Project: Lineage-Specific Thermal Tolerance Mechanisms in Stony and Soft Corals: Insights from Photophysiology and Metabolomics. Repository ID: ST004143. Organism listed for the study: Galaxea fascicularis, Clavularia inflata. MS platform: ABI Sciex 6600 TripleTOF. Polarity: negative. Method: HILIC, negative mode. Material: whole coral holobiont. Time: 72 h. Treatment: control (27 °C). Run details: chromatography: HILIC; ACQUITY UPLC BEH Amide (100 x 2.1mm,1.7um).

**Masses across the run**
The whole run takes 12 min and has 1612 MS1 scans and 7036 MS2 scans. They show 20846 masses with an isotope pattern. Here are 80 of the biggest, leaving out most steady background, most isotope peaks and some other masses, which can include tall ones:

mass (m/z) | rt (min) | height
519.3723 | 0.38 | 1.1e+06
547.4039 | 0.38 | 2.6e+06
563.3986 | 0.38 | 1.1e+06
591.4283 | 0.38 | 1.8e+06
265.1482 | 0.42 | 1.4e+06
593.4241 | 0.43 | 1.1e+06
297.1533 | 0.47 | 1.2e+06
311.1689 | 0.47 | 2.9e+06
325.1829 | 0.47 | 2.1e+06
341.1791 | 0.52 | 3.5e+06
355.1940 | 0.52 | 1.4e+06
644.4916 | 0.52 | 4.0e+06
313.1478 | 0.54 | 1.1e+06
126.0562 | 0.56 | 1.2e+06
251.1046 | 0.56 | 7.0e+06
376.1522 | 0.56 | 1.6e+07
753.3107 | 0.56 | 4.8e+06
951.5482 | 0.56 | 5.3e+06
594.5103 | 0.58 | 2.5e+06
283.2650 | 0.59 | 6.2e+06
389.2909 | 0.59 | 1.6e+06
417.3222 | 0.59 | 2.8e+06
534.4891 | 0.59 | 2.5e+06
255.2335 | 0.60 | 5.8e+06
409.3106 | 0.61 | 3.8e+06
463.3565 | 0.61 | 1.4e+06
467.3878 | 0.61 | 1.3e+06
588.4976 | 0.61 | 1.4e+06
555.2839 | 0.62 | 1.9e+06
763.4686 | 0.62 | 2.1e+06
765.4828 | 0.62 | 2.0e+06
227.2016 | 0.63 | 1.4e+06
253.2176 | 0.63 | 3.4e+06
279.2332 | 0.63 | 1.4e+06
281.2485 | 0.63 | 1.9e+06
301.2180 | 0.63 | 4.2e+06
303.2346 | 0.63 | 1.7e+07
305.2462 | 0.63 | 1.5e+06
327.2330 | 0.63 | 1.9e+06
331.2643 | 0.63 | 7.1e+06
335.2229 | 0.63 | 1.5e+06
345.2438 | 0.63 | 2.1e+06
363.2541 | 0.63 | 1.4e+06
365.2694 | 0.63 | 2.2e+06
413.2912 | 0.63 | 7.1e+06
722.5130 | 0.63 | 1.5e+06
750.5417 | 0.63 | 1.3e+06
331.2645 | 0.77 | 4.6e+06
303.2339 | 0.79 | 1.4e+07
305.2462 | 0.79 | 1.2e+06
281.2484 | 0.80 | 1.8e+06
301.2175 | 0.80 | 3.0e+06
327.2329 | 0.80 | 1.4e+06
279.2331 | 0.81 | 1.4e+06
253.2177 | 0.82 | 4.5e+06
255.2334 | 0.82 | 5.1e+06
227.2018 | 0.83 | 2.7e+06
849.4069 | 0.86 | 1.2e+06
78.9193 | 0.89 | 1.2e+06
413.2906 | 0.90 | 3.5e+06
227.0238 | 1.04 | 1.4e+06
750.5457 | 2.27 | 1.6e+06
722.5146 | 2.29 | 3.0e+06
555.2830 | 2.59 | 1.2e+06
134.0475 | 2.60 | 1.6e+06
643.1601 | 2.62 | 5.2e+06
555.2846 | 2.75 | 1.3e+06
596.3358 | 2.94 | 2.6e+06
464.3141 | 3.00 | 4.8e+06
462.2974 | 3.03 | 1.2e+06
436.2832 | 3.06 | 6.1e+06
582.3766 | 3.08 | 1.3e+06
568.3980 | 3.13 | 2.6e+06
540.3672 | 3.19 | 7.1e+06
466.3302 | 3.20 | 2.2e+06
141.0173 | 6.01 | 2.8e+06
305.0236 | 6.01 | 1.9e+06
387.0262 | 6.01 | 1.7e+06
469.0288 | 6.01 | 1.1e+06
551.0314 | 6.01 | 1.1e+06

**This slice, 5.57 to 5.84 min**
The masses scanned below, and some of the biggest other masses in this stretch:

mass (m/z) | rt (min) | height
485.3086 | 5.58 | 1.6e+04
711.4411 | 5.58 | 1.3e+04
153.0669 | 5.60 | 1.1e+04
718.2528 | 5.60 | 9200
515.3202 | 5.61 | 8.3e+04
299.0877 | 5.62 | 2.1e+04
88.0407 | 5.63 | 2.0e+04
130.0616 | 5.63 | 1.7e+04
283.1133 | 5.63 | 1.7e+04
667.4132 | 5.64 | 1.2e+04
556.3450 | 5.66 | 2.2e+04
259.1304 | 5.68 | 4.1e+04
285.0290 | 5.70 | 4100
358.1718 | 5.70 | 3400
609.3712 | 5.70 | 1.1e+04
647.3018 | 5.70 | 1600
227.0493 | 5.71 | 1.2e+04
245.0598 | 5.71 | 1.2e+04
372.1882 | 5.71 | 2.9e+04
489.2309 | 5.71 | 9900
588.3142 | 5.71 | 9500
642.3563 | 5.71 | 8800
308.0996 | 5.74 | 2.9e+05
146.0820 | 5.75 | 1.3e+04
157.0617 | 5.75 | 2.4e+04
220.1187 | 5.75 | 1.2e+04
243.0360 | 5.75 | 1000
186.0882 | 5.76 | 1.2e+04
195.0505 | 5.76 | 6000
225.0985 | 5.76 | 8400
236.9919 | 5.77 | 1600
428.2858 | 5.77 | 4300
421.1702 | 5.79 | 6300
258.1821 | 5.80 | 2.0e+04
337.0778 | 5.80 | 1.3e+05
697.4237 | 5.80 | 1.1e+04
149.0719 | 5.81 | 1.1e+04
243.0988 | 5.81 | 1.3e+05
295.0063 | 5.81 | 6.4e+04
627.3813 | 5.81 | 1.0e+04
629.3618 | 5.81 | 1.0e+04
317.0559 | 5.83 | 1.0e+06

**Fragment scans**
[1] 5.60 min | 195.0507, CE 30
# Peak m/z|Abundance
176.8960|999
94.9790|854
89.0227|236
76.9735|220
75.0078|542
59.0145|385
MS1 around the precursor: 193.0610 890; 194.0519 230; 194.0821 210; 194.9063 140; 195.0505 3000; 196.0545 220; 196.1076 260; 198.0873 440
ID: Ion formula probably C6H11O7-. Much of the strong signal is not assigned to this ion.

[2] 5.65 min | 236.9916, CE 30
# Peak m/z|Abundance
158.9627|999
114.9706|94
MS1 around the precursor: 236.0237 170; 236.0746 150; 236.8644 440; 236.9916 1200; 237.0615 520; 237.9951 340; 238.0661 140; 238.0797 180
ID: Likely inorganic or metal-containing ion. This scan alone may not settle the call.

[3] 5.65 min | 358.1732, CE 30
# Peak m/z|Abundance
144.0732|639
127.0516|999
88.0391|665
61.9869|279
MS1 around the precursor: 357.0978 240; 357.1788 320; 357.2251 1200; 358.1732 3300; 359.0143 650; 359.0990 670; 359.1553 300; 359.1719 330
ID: Ion formula probably C14H24N5O6-.
Annotated peaks:
  127.0516: C5H7N2O2-

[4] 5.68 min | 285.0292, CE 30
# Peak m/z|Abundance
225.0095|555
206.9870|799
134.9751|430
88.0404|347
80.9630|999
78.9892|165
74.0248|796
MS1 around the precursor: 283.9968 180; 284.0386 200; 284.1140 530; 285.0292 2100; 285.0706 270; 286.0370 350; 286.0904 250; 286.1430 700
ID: Ranked ion formulas (unconfirmed): C8H11ClFN2O6- 0.75. Under C8H11ClFN2O6-: assigned ions: 225.0095 C6H7ClFN2O4-, 206.9870 C7H5ClFO4-, 88.0404 C3H6NO2-, 74.0248 C2H4NO2-.

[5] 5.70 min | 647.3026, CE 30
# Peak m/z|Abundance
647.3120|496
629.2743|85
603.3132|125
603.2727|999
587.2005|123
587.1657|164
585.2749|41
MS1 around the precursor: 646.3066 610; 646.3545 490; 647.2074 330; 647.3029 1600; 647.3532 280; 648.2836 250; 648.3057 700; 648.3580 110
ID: Losses from the precursor: CO2 to 603.3132. Ranked ion formulas (unconfirmed): C41H43O7- 0.38.

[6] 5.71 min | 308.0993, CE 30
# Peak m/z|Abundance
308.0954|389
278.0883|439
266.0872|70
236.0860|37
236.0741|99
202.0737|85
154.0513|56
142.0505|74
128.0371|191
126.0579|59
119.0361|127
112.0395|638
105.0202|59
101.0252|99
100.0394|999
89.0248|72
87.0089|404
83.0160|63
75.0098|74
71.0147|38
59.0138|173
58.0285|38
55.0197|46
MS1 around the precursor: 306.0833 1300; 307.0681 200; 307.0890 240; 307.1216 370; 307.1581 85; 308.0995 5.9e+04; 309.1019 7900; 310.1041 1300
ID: Ion C11H18NO9-, likely [M-H]- of C11H19NO9; structure open. Class: Organooxygen compounds.
Possible structures for C11H19NO9 [M-H]- (probability):
  CC(=O)NC1C(OC(CO)C(=O)O)OC(CO)C(O)C1O (in silico): 0.15
  CC(=O)N(C(CO)C(=O)O)C1OC(CO)C(O)C(O)C1O: 0.04
  other: 0.81
Annotated peaks:
  55.0197: C3H3O-
  59.0138: C2H3O2-
  87.0089: C3H3O3-
  89.0248: C3H5O3-
  100.0394: C4H6NO2-
  101.0252: C4H5O3-
  105.0202: C3H5O4-
  112.0395: C5H6NO2-
  142.0505: C6H8NO3-
  154.0513: C7H8NO3-
  266.0872: C9H16NO8- (C2H2O lost)
  278.0883: C10H16NO8- (CH2O lost)
  308.0954: precursor

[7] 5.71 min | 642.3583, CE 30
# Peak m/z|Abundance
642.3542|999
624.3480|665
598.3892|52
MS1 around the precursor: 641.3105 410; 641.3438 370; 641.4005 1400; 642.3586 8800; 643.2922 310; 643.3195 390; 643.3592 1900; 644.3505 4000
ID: Ion formula probably C27H48N9O9-.
Annotated peaks:
  624.3480: C27H46N9O8- (H2O lost)
  642.3542: precursor

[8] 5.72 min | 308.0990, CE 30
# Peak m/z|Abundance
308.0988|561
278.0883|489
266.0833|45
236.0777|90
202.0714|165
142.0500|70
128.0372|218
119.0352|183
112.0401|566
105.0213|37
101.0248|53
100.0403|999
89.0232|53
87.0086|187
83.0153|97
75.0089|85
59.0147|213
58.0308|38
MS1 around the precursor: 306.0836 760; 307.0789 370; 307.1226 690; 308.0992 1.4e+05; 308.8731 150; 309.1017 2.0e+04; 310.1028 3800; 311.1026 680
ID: Ion C11H18NO9-, likely [M-H]- of C11H19NO9; structure open. Class: Organooxygen compounds.
Possible structures for C11H19NO9 [M-H]- (probability):
  CC(=O)NC1C(OC(CO)C(=O)O)OC(CO)C(O)C1O (in silico): 0.15
  CC(=O)N(C(CO)C(=O)O)C1OC(CO)C(O)C(O)C1O: 0.04
  other: 0.81
Annotated peaks:
  59.0147: C2H3O2-
  75.0089: C2H3O3-
  87.0086: C3H3O3-
  100.0403: C4H6NO2-
  101.0248: C4H5O3-
  112.0401: C5H6NO2-
  119.0352: C4H7O4-
  142.0500: C6H8NO3-
  202.0714: C8H12NO5-
  236.0777: C8H14NO7- (C3H4O2 lost)
  278.0883: C10H16NO8- (CH2O lost)
  308.0988: precursor

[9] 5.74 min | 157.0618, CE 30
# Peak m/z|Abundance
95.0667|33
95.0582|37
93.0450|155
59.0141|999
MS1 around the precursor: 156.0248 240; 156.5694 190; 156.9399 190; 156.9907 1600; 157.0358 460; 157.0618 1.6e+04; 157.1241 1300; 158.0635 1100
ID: Composition C6H9N2O3-; not identified further.
Possible structures for C6H10N2O3 [M-H]- (probability):
  5-hydroxyectoine, CC1=NC(C(=O)O)C(O)CN1: 0.26
  5-hydroxyiminopiperidine-2-carboxylic acid, O=C(O)C1CCC(=NO)CN1: 0.09
  2-(3-oxopiperazin-2-yl)acetic acid, O=C(O)CC1NCCNC1=O: 0.06
  other: 0.59
Annotated peaks:
  59.0141: C2H3O2- (C4H6N2O lost)
  93.0450: C5H5N2- (CH2O2 + H2O lost)

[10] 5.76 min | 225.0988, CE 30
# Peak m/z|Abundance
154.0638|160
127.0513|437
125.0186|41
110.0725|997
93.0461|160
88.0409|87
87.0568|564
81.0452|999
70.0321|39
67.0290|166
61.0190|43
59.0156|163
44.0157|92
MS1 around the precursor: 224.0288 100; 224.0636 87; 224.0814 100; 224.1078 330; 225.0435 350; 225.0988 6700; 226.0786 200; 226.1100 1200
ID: Ion C9H13N4O3-, likely [M-H]- of C9H14N4O3; structure open. Class: Carboxylic acids and derivatives.
Possible structures for C9H14N4O3 [M-H]- (probability):
  Alanylhistidine, CC(N)C(=O)NC(Cc1cnc[nH]1)C(=O)O: 0.42
  Carnosine, NCCC(=O)NC(Cc1cnc[nH]1)C(=O)O: 0.34
  other: 0.24
Annotated peaks:
  81.0452: C4H5N2-
  87.0568: C3H7N2O-
  88.0409: C3H6NO2-
  93.0461: C5H5N2-
  110.0725: C5H8N3-
  127.0513: C5H7N2O2- (C4H6N2O lost)

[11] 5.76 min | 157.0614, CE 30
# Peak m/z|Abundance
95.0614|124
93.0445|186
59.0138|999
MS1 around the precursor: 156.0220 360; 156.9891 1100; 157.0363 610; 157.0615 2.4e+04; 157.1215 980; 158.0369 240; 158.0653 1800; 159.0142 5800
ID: Composition C6H9N2O3-; not identified further.
Possible structures for C6H10N2O3 [M-H]- (probability):
  5-hydroxyectoine, CC1=NC(C(=O)O)C(O)CN1: 0.26
  5-hydroxyiminopiperidine-2-carboxylic acid, O=C(O)C1CCC(=NO)CN1: 0.09
  2-(3-oxopiperazin-2-yl)acetic acid, O=C(O)CC1NCCNC1=O: 0.06
  other: 0.59
Annotated peaks:
  59.0138: C2H3O2- (C4H6N2O lost)
  95.0614: C5H7N2- (CH2O3 lost)

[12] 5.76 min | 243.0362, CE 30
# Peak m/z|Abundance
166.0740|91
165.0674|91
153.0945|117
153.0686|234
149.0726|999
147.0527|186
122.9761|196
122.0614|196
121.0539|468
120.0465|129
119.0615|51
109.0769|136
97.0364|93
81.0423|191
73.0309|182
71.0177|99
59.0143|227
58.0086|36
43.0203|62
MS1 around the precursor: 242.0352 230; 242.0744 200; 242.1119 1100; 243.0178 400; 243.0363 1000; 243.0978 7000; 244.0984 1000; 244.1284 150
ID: Ranked ion formulas (unconfirmed): C10H12ClN2OS- 0.21. The spectrum may be mixed.

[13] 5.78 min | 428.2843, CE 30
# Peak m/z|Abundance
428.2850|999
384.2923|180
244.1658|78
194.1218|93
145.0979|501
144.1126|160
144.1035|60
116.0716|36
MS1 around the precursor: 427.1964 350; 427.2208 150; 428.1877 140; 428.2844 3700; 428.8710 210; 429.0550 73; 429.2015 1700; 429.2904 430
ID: By mass alone: 145.0979 C6H13N2O2-, 144.1035 C7H14NO2-, 116.0716 C5H10NO2-.

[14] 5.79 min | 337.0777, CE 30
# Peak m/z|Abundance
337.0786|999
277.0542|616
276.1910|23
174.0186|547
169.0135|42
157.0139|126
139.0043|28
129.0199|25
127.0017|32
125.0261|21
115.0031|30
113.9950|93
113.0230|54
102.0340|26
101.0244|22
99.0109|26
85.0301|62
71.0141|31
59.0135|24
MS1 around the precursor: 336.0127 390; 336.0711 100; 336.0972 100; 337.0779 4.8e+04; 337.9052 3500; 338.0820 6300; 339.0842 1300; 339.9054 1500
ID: Ion formula probably C12H17O11-. This spectrum alone may not be enough to confirm it.

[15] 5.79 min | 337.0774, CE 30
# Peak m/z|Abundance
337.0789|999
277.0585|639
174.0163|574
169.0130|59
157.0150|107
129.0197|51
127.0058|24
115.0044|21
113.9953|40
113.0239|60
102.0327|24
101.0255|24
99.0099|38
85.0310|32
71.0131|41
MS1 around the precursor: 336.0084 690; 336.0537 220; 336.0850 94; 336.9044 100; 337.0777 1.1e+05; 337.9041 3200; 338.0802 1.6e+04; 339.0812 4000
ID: Composition C12H17O11-; not identified further. Class: Fatty Acyls.
Annotated peaks:
  71.0131: C3H3O2-
  113.0239: C5H5O3-
  129.0197: C5H5O4-
  157.0150: C6H5O5-
  174.0163: C6H6O6-•
  337.0789: precursor

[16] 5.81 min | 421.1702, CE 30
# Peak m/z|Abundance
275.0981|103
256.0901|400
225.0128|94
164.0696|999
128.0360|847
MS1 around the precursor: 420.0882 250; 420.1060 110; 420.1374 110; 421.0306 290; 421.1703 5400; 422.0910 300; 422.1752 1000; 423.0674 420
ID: Composition C19H25N4O7-; not identified further. This scan alone may not settle the call.
Annotated peaks:
  128.0360: C5H6NO3-
  275.0981: C9H15N4O6-

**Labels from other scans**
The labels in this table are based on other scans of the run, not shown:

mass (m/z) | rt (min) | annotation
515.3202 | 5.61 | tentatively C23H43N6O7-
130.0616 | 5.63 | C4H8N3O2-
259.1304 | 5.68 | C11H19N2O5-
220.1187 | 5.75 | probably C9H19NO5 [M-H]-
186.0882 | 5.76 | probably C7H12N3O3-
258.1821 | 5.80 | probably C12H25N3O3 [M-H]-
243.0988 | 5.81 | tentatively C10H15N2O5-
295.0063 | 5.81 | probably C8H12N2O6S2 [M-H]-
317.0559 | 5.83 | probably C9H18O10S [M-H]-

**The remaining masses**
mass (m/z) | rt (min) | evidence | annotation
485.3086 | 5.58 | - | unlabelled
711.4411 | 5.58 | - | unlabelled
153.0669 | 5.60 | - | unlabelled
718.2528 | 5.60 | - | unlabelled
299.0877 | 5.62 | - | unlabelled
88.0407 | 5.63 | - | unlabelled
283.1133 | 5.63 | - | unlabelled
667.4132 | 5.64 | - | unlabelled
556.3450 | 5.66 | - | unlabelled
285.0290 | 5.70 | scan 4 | unlabelled
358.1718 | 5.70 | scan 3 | tentatively C14H24N5O6-
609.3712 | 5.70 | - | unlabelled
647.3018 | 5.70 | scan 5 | unlabelled
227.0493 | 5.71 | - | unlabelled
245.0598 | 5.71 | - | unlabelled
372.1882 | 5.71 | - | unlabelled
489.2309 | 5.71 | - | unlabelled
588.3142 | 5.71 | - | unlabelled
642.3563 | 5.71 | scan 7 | tentatively C27H48N9O9-
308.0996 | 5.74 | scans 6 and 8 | probably C11H19NO9 [M-H]-
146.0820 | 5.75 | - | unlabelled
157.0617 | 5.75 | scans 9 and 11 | C6H9N2O3-
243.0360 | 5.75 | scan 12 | unlabelled
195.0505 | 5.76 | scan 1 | tentatively C6H11O7- (the spectrum may be mixed)
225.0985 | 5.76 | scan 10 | probably C9H14N4O3 [M-H]-
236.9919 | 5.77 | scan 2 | probably an inorganic or metal-containing ion
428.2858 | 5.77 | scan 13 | unlabelled
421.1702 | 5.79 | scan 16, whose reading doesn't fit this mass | unlabelled
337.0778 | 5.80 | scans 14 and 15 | tentatively C12H17O11-
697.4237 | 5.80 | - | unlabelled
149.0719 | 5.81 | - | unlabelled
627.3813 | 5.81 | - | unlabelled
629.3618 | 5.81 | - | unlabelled